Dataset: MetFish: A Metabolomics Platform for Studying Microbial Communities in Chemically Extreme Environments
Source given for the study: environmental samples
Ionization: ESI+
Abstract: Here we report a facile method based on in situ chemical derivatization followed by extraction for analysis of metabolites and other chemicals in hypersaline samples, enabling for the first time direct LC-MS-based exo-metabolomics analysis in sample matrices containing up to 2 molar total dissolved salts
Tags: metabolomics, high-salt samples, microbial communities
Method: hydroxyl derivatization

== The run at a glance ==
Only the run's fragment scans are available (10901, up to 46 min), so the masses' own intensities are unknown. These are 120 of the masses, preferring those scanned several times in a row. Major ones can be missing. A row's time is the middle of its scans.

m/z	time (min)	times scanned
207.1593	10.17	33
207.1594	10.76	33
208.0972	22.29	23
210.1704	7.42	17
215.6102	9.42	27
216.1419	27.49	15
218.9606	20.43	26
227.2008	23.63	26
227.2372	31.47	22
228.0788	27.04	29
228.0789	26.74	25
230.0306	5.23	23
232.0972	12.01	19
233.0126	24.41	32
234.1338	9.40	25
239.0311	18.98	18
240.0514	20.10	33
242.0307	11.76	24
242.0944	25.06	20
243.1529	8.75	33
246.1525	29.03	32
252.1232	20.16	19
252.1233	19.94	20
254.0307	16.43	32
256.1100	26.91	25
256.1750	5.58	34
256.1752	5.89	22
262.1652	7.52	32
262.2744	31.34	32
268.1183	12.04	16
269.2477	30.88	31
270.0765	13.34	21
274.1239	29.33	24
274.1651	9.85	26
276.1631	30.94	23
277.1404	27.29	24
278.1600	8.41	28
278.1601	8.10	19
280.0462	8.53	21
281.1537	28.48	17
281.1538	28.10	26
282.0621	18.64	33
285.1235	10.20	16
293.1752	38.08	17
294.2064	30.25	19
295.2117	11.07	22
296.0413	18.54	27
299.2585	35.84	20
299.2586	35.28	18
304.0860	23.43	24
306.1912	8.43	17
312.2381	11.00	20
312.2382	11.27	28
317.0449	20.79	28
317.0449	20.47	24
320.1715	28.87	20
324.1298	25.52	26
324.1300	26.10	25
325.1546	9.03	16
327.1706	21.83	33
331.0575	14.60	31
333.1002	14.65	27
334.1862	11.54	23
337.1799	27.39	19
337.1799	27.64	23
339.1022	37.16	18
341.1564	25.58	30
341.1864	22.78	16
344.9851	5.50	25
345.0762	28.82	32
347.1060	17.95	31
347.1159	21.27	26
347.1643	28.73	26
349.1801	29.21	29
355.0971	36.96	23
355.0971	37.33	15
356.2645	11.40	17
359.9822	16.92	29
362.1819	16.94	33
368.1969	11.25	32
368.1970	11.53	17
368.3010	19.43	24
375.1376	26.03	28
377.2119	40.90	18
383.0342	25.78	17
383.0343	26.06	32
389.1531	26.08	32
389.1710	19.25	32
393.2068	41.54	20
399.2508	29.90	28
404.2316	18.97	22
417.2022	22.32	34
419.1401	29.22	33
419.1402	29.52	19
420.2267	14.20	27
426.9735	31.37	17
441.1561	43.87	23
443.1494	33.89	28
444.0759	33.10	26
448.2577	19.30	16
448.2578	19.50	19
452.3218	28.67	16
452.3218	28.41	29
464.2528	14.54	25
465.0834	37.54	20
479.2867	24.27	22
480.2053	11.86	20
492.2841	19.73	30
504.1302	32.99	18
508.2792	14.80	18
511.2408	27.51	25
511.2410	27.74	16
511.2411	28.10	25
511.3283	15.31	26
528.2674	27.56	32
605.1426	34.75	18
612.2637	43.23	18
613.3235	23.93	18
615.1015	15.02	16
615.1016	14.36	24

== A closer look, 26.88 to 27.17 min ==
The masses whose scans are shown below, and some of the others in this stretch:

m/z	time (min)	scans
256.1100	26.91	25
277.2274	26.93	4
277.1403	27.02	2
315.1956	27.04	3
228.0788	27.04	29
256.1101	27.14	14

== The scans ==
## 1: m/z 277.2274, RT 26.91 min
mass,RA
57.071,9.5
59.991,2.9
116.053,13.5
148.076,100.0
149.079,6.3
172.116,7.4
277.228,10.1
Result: Best ion formula, uncertain: C17H29N2O+. Confidence 0.50.
Peak assignments:
m/z 57.071 C4H9+
m/z 148.076 C9H10NO+
m/z 277.228 precursor

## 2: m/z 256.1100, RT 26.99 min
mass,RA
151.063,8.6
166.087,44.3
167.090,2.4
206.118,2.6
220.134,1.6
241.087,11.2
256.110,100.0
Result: Best ion formula, uncertain: C13H19ClNO2+. Confidence 0.58.
Peak assignments:
m/z 151.063 C8H9NO2+•
m/z 166.087 C9H12NO2+ (C4H7Cl lost)
m/z 206.118 C12H16NO2+ (CH3Cl lost)
m/z 241.087 C12H16ClNO2+•
m/z 256.110 precursor
Candidates for C13H18ClNO2 [M+H]+, with the chance of each:
CN(C)c1ccc(C(=O)OCCCCCl)cc1 (in silico) (0.14)
something else (0.86)

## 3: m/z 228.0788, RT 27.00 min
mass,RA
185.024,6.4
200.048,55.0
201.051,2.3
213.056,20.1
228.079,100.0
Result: Likely formula C11H14ClNO2 ([M+H]+, ion C11H15ClNO2+). Confidence 0.73.
Peak assignments:
m/z 185.024 C8H8ClNO2+•
m/z 200.048 C9H11ClNO2+ (C2H4 lost)
m/z 213.056 C10H12ClNO2+•
m/z 228.079 precursor
Candidates for C11H14ClNO2 [M+H]+, with the chance of each:
ethyl 3-chloro-4-(dimethylamino)benzoate, CCOC(=O)c1ccc(N(C)C)c(Cl)c1 (0.12)
ethyl 3-chloro-5-(dimethylamino)benzoate, CCOC(=O)c1cc(Cl)cc(N(C)C)c1 (0.08)
ethyl 2-chloro-4-(dimethylamino)benzoate, CCOC(=O)c1ccc(N(C)C)cc1Cl (0.03)
something else (0.77)

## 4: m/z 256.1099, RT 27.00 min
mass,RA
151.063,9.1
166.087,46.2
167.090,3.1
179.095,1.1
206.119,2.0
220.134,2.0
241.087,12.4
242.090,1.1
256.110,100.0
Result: Best ion formula, uncertain: C13H19ClNO2+. Confidence 0.58.
Peak assignments:
m/z 151.063 C8H9NO2+•
m/z 166.087 C9H12NO2+ (C4H7Cl lost)
m/z 206.119 C12H16NO2+ (CH3Cl lost)
m/z 220.134 C13H18NO2+ (HCl lost)
m/z 241.087 C12H16ClNO2+•
m/z 256.110 precursor
Candidates for C13H18ClNO2 [M+H]+, with the chance of each:
CN(C)c1ccc(C(=O)OCCCCCl)cc1 (in silico) (0.14)
something else (0.86)

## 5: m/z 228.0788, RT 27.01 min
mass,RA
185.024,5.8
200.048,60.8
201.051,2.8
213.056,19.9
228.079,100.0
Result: Likely formula C11H14ClNO2 ([M+H]+, ion C11H15ClNO2+). Confidence 0.73.
Peak assignments:
m/z 200.048 C9H11ClNO2+ (C2H4 lost)
m/z 213.056 C10H12ClNO2+•
m/z 228.079 precursor
Candidates for C11H14ClNO2 [M+H]+, with the chance of each:
ethyl 3-chloro-4-(dimethylamino)benzoate, CCOC(=O)c1ccc(N(C)C)c(Cl)c1 (0.12)
ethyl 3-chloro-5-(dimethylamino)benzoate, CCOC(=O)c1cc(Cl)cc(N(C)C)c1 (0.08)
ethyl 2-chloro-4-(dimethylamino)benzoate, CCOC(=O)c1ccc(N(C)C)cc1Cl (0.03)
something else (0.77)

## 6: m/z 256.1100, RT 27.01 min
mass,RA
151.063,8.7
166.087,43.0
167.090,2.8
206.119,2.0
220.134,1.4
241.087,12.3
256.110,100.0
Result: Best ion formula, uncertain: C13H19ClNO2+. Confidence 0.58.
Peak assignments:
m/z 151.063 C8H9NO2+•
m/z 166.087 C9H12NO2+ (C4H7Cl lost)
m/z 206.119 C12H16NO2+ (CH3Cl lost)
m/z 241.087 C12H16ClNO2+•
m/z 256.110 precursor
Candidates for C13H18ClNO2 [M+H]+, with the chance of each:
CN(C)c1ccc(C(=O)OCCCCCl)cc1 (in silico) (0.14)
something else (0.86)

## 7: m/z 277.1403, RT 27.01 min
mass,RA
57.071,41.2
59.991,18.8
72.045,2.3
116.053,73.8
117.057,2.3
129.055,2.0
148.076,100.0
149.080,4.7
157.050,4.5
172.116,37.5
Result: Likely formula C12H24N2OS2 ([M+H]+, ion C12H25N2OS2+). This scan alone may not settle the call. Confidence 0.87.
Peak assignments:
m/z 57.071 C4H9+
m/z 59.991 CH2NS+
m/z 116.053 C5H10NS+
m/z 148.076 C9H10NO+
m/z 172.116 C9H18NS+

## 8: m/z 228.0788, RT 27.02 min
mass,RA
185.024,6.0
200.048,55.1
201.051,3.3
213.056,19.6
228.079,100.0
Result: Likely formula C11H14ClNO2 ([M+H]+, ion C11H15ClNO2+). Confidence 0.73.
Peak assignments:
m/z 185.024 C8H8ClNO2+•
m/z 200.048 C9H11ClNO2+ (C2H4 lost)
m/z 213.056 C10H12ClNO2+•
m/z 228.079 precursor
Candidates for C11H14ClNO2 [M+H]+, with the chance of each:
ethyl 3-chloro-4-(dimethylamino)benzoate, CCOC(=O)c1ccc(N(C)C)c(Cl)c1 (0.12)
ethyl 3-chloro-5-(dimethylamino)benzoate, CCOC(=O)c1cc(Cl)cc(N(C)C)c1 (0.08)
ethyl 2-chloro-4-(dimethylamino)benzoate, CCOC(=O)c1ccc(N(C)C)cc1Cl (0.03)
something else (0.77)

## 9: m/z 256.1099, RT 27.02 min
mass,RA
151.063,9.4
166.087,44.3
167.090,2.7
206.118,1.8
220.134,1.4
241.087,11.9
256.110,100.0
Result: Best ion formula, uncertain: C13H19ClNO2+. Confidence 0.58.
Peak assignments:
m/z 151.063 C8H9NO2+•
m/z 166.087 C9H12NO2+ (C4H7Cl lost)
m/z 206.118 C12H16NO2+ (CH3Cl lost)
m/z 241.087 C12H16ClNO2+•
m/z 256.110 precursor
Candidates for C13H18ClNO2 [M+H]+, with the chance of each:
CN(C)c1ccc(C(=O)OCCCCCl)cc1 (in silico) (0.14)
something else (0.86)

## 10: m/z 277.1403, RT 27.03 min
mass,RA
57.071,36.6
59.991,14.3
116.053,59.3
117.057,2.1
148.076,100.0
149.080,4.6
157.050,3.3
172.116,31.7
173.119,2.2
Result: Likely formula C12H24N2OS2 ([M+H]+, ion C12H25N2OS2+). This scan alone may not settle the call. Confidence 0.86.
Peak assignments:
m/z 57.071 C4H9+
m/z 59.991 CH2NS+
m/z 116.053 C5H10NS+
m/z 148.076 C9H10NO+
m/z 172.116 C9H18NS+

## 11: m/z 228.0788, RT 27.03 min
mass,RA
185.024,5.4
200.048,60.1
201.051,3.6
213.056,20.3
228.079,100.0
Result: Likely formula C11H14ClNO2 ([M+H]+, ion C11H15ClNO2+). Confidence 0.73.
Peak assignments:
m/z 200.048 C9H11ClNO2+ (C2H4 lost)
m/z 213.056 C10H12ClNO2+•
m/z 228.079 precursor
Candidates for C11H14ClNO2 [M+H]+, with the chance of each:
ethyl 3-chloro-4-(dimethylamino)benzoate, CCOC(=O)c1ccc(N(C)C)c(Cl)c1 (0.12)
ethyl 3-chloro-5-(dimethylamino)benzoate, CCOC(=O)c1cc(Cl)cc(N(C)C)c1 (0.08)
ethyl 2-chloro-4-(dimethylamino)benzoate, CCOC(=O)c1ccc(N(C)C)cc1Cl (0.03)
something else (0.77)

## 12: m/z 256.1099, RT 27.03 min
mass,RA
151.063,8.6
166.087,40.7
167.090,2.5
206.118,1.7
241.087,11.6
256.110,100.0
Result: Best ion formula, uncertain: C13H19ClNO2+. Confidence 0.58.
Peak assignments:
m/z 151.063 C8H9NO2+•
m/z 166.087 C9H12NO2+ (C4H7Cl lost)
m/z 206.118 C12H16NO2+ (CH3Cl lost)
m/z 241.087 C12H16ClNO2+•
m/z 256.110 precursor
Candidates for C13H18ClNO2 [M+H]+, with the chance of each:
CN(C)c1ccc(C(=O)OCCCCCl)cc1 (in silico) (0.14)
something else (0.86)

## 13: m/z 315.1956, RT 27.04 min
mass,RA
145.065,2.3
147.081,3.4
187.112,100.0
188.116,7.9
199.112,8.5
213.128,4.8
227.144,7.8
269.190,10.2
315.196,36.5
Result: C20H26O3, seen as [M+H]+. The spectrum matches 1,4a-dimethyl-9-oxo-7-propan-2-yl-3,4,10,10a-tetrahydro-2H-phenanthrene-1-carboxylic acid, CC(C)c1ccc2c(c1)C(=O)CC1C(C)(C(=O)O)CCCC21C (MSI level 2).
Peak assignments:
m/z 145.065 C10H9O+
m/z 147.081 C10H11O+
m/z 187.112 C13H15O+
m/z 199.112 C14H15O+
m/z 213.128 C15H17O+
m/z 227.144 C16H19O+ (C4H8O2 lost)
m/z 269.190 C19H25O+ (CH2O2 lost)
m/z 315.196 precursor

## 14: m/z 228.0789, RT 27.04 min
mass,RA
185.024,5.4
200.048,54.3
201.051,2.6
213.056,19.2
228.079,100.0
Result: Likely formula C11H14ClNO2 ([M+H]+, ion C11H15ClNO2+). Confidence 0.73.
Peak assignments:
m/z 200.048 C9H11ClNO2+ (C2H4 lost)
m/z 213.056 C10H12ClNO2+•
m/z 228.079 precursor
Candidates for C11H14ClNO2 [M+H]+, with the chance of each:
ethyl 3-chloro-4-(dimethylamino)benzoate, CCOC(=O)c1ccc(N(C)C)c(Cl)c1 (0.12)
ethyl 3-chloro-5-(dimethylamino)benzoate, CCOC(=O)c1cc(Cl)cc(N(C)C)c1 (0.08)
ethyl 2-chloro-4-(dimethylamino)benzoate, CCOC(=O)c1ccc(N(C)C)cc1Cl (0.03)
something else (0.77)

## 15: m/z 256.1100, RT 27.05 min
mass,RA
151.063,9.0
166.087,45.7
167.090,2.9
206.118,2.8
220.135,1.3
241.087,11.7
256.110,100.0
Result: Best ion formula, uncertain: C13H19ClNO2+. Confidence 0.58.
Peak assignments:
m/z 151.063 C8H9NO2+•
m/z 166.087 C9H12NO2+ (C4H7Cl lost)
m/z 206.118 C12H16NO2+ (CH3Cl lost)
m/z 241.087 C12H16ClNO2+•
m/z 256.110 precursor
Candidates for C13H18ClNO2 [M+H]+, with the chance of each:
CN(C)c1ccc(C(=O)OCCCCCl)cc1 (in silico) (0.14)
something else (0.86)

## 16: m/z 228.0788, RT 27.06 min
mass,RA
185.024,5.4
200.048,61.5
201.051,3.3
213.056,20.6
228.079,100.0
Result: Likely formula C11H14ClNO2 ([M+H]+, ion C11H15ClNO2+). Confidence 0.73.
Peak assignments:
m/z 200.048 C9H11ClNO2+ (C2H4 lost)
m/z 213.056 C10H12ClNO2+•
m/z 228.079 precursor
Candidates for C11H14ClNO2 [M+H]+, with the chance of each:
ethyl 3-chloro-4-(dimethylamino)benzoate, CCOC(=O)c1ccc(N(C)C)c(Cl)c1 (0.12)
ethyl 3-chloro-5-(dimethylamino)benzoate, CCOC(=O)c1cc(Cl)cc(N(C)C)c1 (0.08)
ethyl 2-chloro-4-(dimethylamino)benzoate, CCOC(=O)c1ccc(N(C)C)cc1Cl (0.03)
something else (0.77)

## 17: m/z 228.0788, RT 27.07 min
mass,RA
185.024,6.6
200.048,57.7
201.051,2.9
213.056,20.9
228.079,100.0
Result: Likely formula C11H14ClNO2 ([M+H]+, ion C11H15ClNO2+). Confidence 0.73.
Peak assignments:
m/z 185.024 C8H8ClNO2+•
m/z 200.048 C9H11ClNO2+ (C2H4 lost)
m/z 213.056 C10H12ClNO2+•
m/z 228.079 precursor
Candidates for C11H14ClNO2 [M+H]+, with the chance of each:
ethyl 3-chloro-4-(dimethylamino)benzoate, CCOC(=O)c1ccc(N(C)C)c(Cl)c1 (0.12)
ethyl 3-chloro-5-(dimethylamino)benzoate, CCOC(=O)c1cc(Cl)cc(N(C)C)c1 (0.08)
ethyl 2-chloro-4-(dimethylamino)benzoate, CCOC(=O)c1ccc(N(C)C)cc1Cl (0.03)
something else (0.77)

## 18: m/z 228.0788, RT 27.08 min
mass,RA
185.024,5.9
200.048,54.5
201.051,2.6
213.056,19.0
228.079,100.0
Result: Likely formula C11H14ClNO2 ([M+H]+, ion C11H15ClNO2+). Confidence 0.73.
Peak assignments:
m/z 185.024 C8H8ClNO2+•
m/z 200.048 C9H11ClNO2+ (C2H4 lost)
m/z 213.056 C10H12ClNO2+•
m/z 228.079 precursor
Candidates for C11H14ClNO2 [M+H]+, with the chance of each:
ethyl 3-chloro-4-(dimethylamino)benzoate, CCOC(=O)c1ccc(N(C)C)c(Cl)c1 (0.12)
ethyl 3-chloro-5-(dimethylamino)benzoate, CCOC(=O)c1cc(Cl)cc(N(C)C)c1 (0.08)
ethyl 2-chloro-4-(dimethylamino)benzoate, CCOC(=O)c1ccc(N(C)C)cc1Cl (0.03)
something else (0.77)

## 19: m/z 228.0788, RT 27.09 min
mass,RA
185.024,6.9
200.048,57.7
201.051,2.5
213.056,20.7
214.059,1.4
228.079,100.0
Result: Likely formula C11H14ClNO2 ([M+H]+, ion C11H15ClNO2+). Confidence 0.73.
Peak assignments:
m/z 185.024 C8H8ClNO2+•
m/z 200.048 C9H11ClNO2+ (C2H4 lost)
m/z 213.056 C10H12ClNO2+•
m/z 228.079 precursor
Candidates for C11H14ClNO2 [M+H]+, with the chance of each:
ethyl 3-chloro-4-(dimethylamino)benzoate, CCOC(=O)c1ccc(N(C)C)c(Cl)c1 (0.12)
ethyl 3-chloro-5-(dimethylamino)benzoate, CCOC(=O)c1cc(Cl)cc(N(C)C)c1 (0.08)
ethyl 2-chloro-4-(dimethylamino)benzoate, CCOC(=O)c1ccc(N(C)C)cc1Cl (0.03)
something else (0.77)

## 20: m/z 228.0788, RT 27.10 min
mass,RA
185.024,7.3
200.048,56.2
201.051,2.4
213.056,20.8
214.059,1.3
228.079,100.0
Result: Likely formula C11H14ClNO2 ([M+H]+, ion C11H15ClNO2+). Confidence 0.73.
Peak assignments:
m/z 185.024 C8H8ClNO2+•
m/z 200.048 C9H11ClNO2+ (C2H4 lost)
m/z 213.056 C10H12ClNO2+•
m/z 228.079 precursor
Candidates for C11H14ClNO2 [M+H]+, with the chance of each:
ethyl 3-chloro-4-(dimethylamino)benzoate, CCOC(=O)c1ccc(N(C)C)c(Cl)c1 (0.12)
ethyl 3-chloro-5-(dimethylamino)benzoate, CCOC(=O)c1cc(Cl)cc(N(C)C)c1 (0.08)
ethyl 2-chloro-4-(dimethylamino)benzoate, CCOC(=O)c1ccc(N(C)C)cc1Cl (0.03)
something else (0.77)

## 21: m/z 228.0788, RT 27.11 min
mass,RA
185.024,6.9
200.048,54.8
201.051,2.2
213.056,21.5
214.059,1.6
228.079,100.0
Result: Likely formula C11H14ClNO2 ([M+H]+, ion C11H15ClNO2+). Confidence 0.73.
Peak assignments:
m/z 185.024 C8H8ClNO2+•
m/z 200.048 C9H11ClNO2+ (C2H4 lost)
m/z 213.056 C10H12ClNO2+•
m/z 228.079 precursor
Candidates for C11H14ClNO2 [M+H]+, with the chance of each:
ethyl 3-chloro-4-(dimethylamino)benzoate, CCOC(=O)c1ccc(N(C)C)c(Cl)c1 (0.12)
ethyl 3-chloro-5-(dimethylamino)benzoate, CCOC(=O)c1cc(Cl)cc(N(C)C)c1 (0.08)
ethyl 2-chloro-4-(dimethylamino)benzoate, CCOC(=O)c1ccc(N(C)C)cc1Cl (0.03)
something else (0.77)

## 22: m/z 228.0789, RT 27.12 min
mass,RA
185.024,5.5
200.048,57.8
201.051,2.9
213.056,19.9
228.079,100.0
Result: Likely formula C11H14ClNO2 ([M+H]+, ion C11H15ClNO2+). Confidence 0.73.
Peak assignments:
m/z 200.048 C9H11ClNO2+ (C2H4 lost)
m/z 213.056 C10H12ClNO2+•
m/z 228.079 precursor
Candidates for C11H14ClNO2 [M+H]+, with the chance of each:
ethyl 3-chloro-4-(dimethylamino)benzoate, CCOC(=O)c1ccc(N(C)C)c(Cl)c1 (0.12)
ethyl 3-chloro-5-(dimethylamino)benzoate, CCOC(=O)c1cc(Cl)cc(N(C)C)c1 (0.08)
ethyl 2-chloro-4-(dimethylamino)benzoate, CCOC(=O)c1ccc(N(C)C)cc1Cl (0.03)
something else (0.77)

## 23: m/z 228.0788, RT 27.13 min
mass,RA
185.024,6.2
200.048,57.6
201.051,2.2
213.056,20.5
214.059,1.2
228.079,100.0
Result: Likely formula C11H14ClNO2 ([M+H]+, ion C11H15ClNO2+). Confidence 0.73.
Peak assignments:
m/z 185.024 C8H8ClNO2+•
m/z 200.048 C9H11ClNO2+ (C2H4 lost)
m/z 213.056 C10H12ClNO2+•
m/z 228.079 precursor
Candidates for C11H14ClNO2 [M+H]+, with the chance of each:
ethyl 3-chloro-4-(dimethylamino)benzoate, CCOC(=O)c1ccc(N(C)C)c(Cl)c1 (0.12)
ethyl 3-chloro-5-(dimethylamino)benzoate, CCOC(=O)c1cc(Cl)cc(N(C)C)c1 (0.08)
ethyl 2-chloro-4-(dimethylamino)benzoate, CCOC(=O)c1ccc(N(C)C)cc1Cl (0.03)
something else (0.77)

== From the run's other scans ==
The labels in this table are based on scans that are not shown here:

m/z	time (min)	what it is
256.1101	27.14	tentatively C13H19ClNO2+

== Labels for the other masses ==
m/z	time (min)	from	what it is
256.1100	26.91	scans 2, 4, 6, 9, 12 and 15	tentatively C13H19ClNO2+
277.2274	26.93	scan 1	tentatively C17H29N2O+
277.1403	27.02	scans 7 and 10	probably C12H24N2OS2 [M+H]+
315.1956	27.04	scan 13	putatively 1,4a-dimethyl-9-oxo-7-propan-2-yl-3,4,10,10a-tetrahydro-2H-phenanthrene-1-carboxylic acid, C20H26O3 [M+H]+
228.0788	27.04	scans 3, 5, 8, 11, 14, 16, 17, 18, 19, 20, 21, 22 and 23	probably C11H14ClNO2 [M+H]+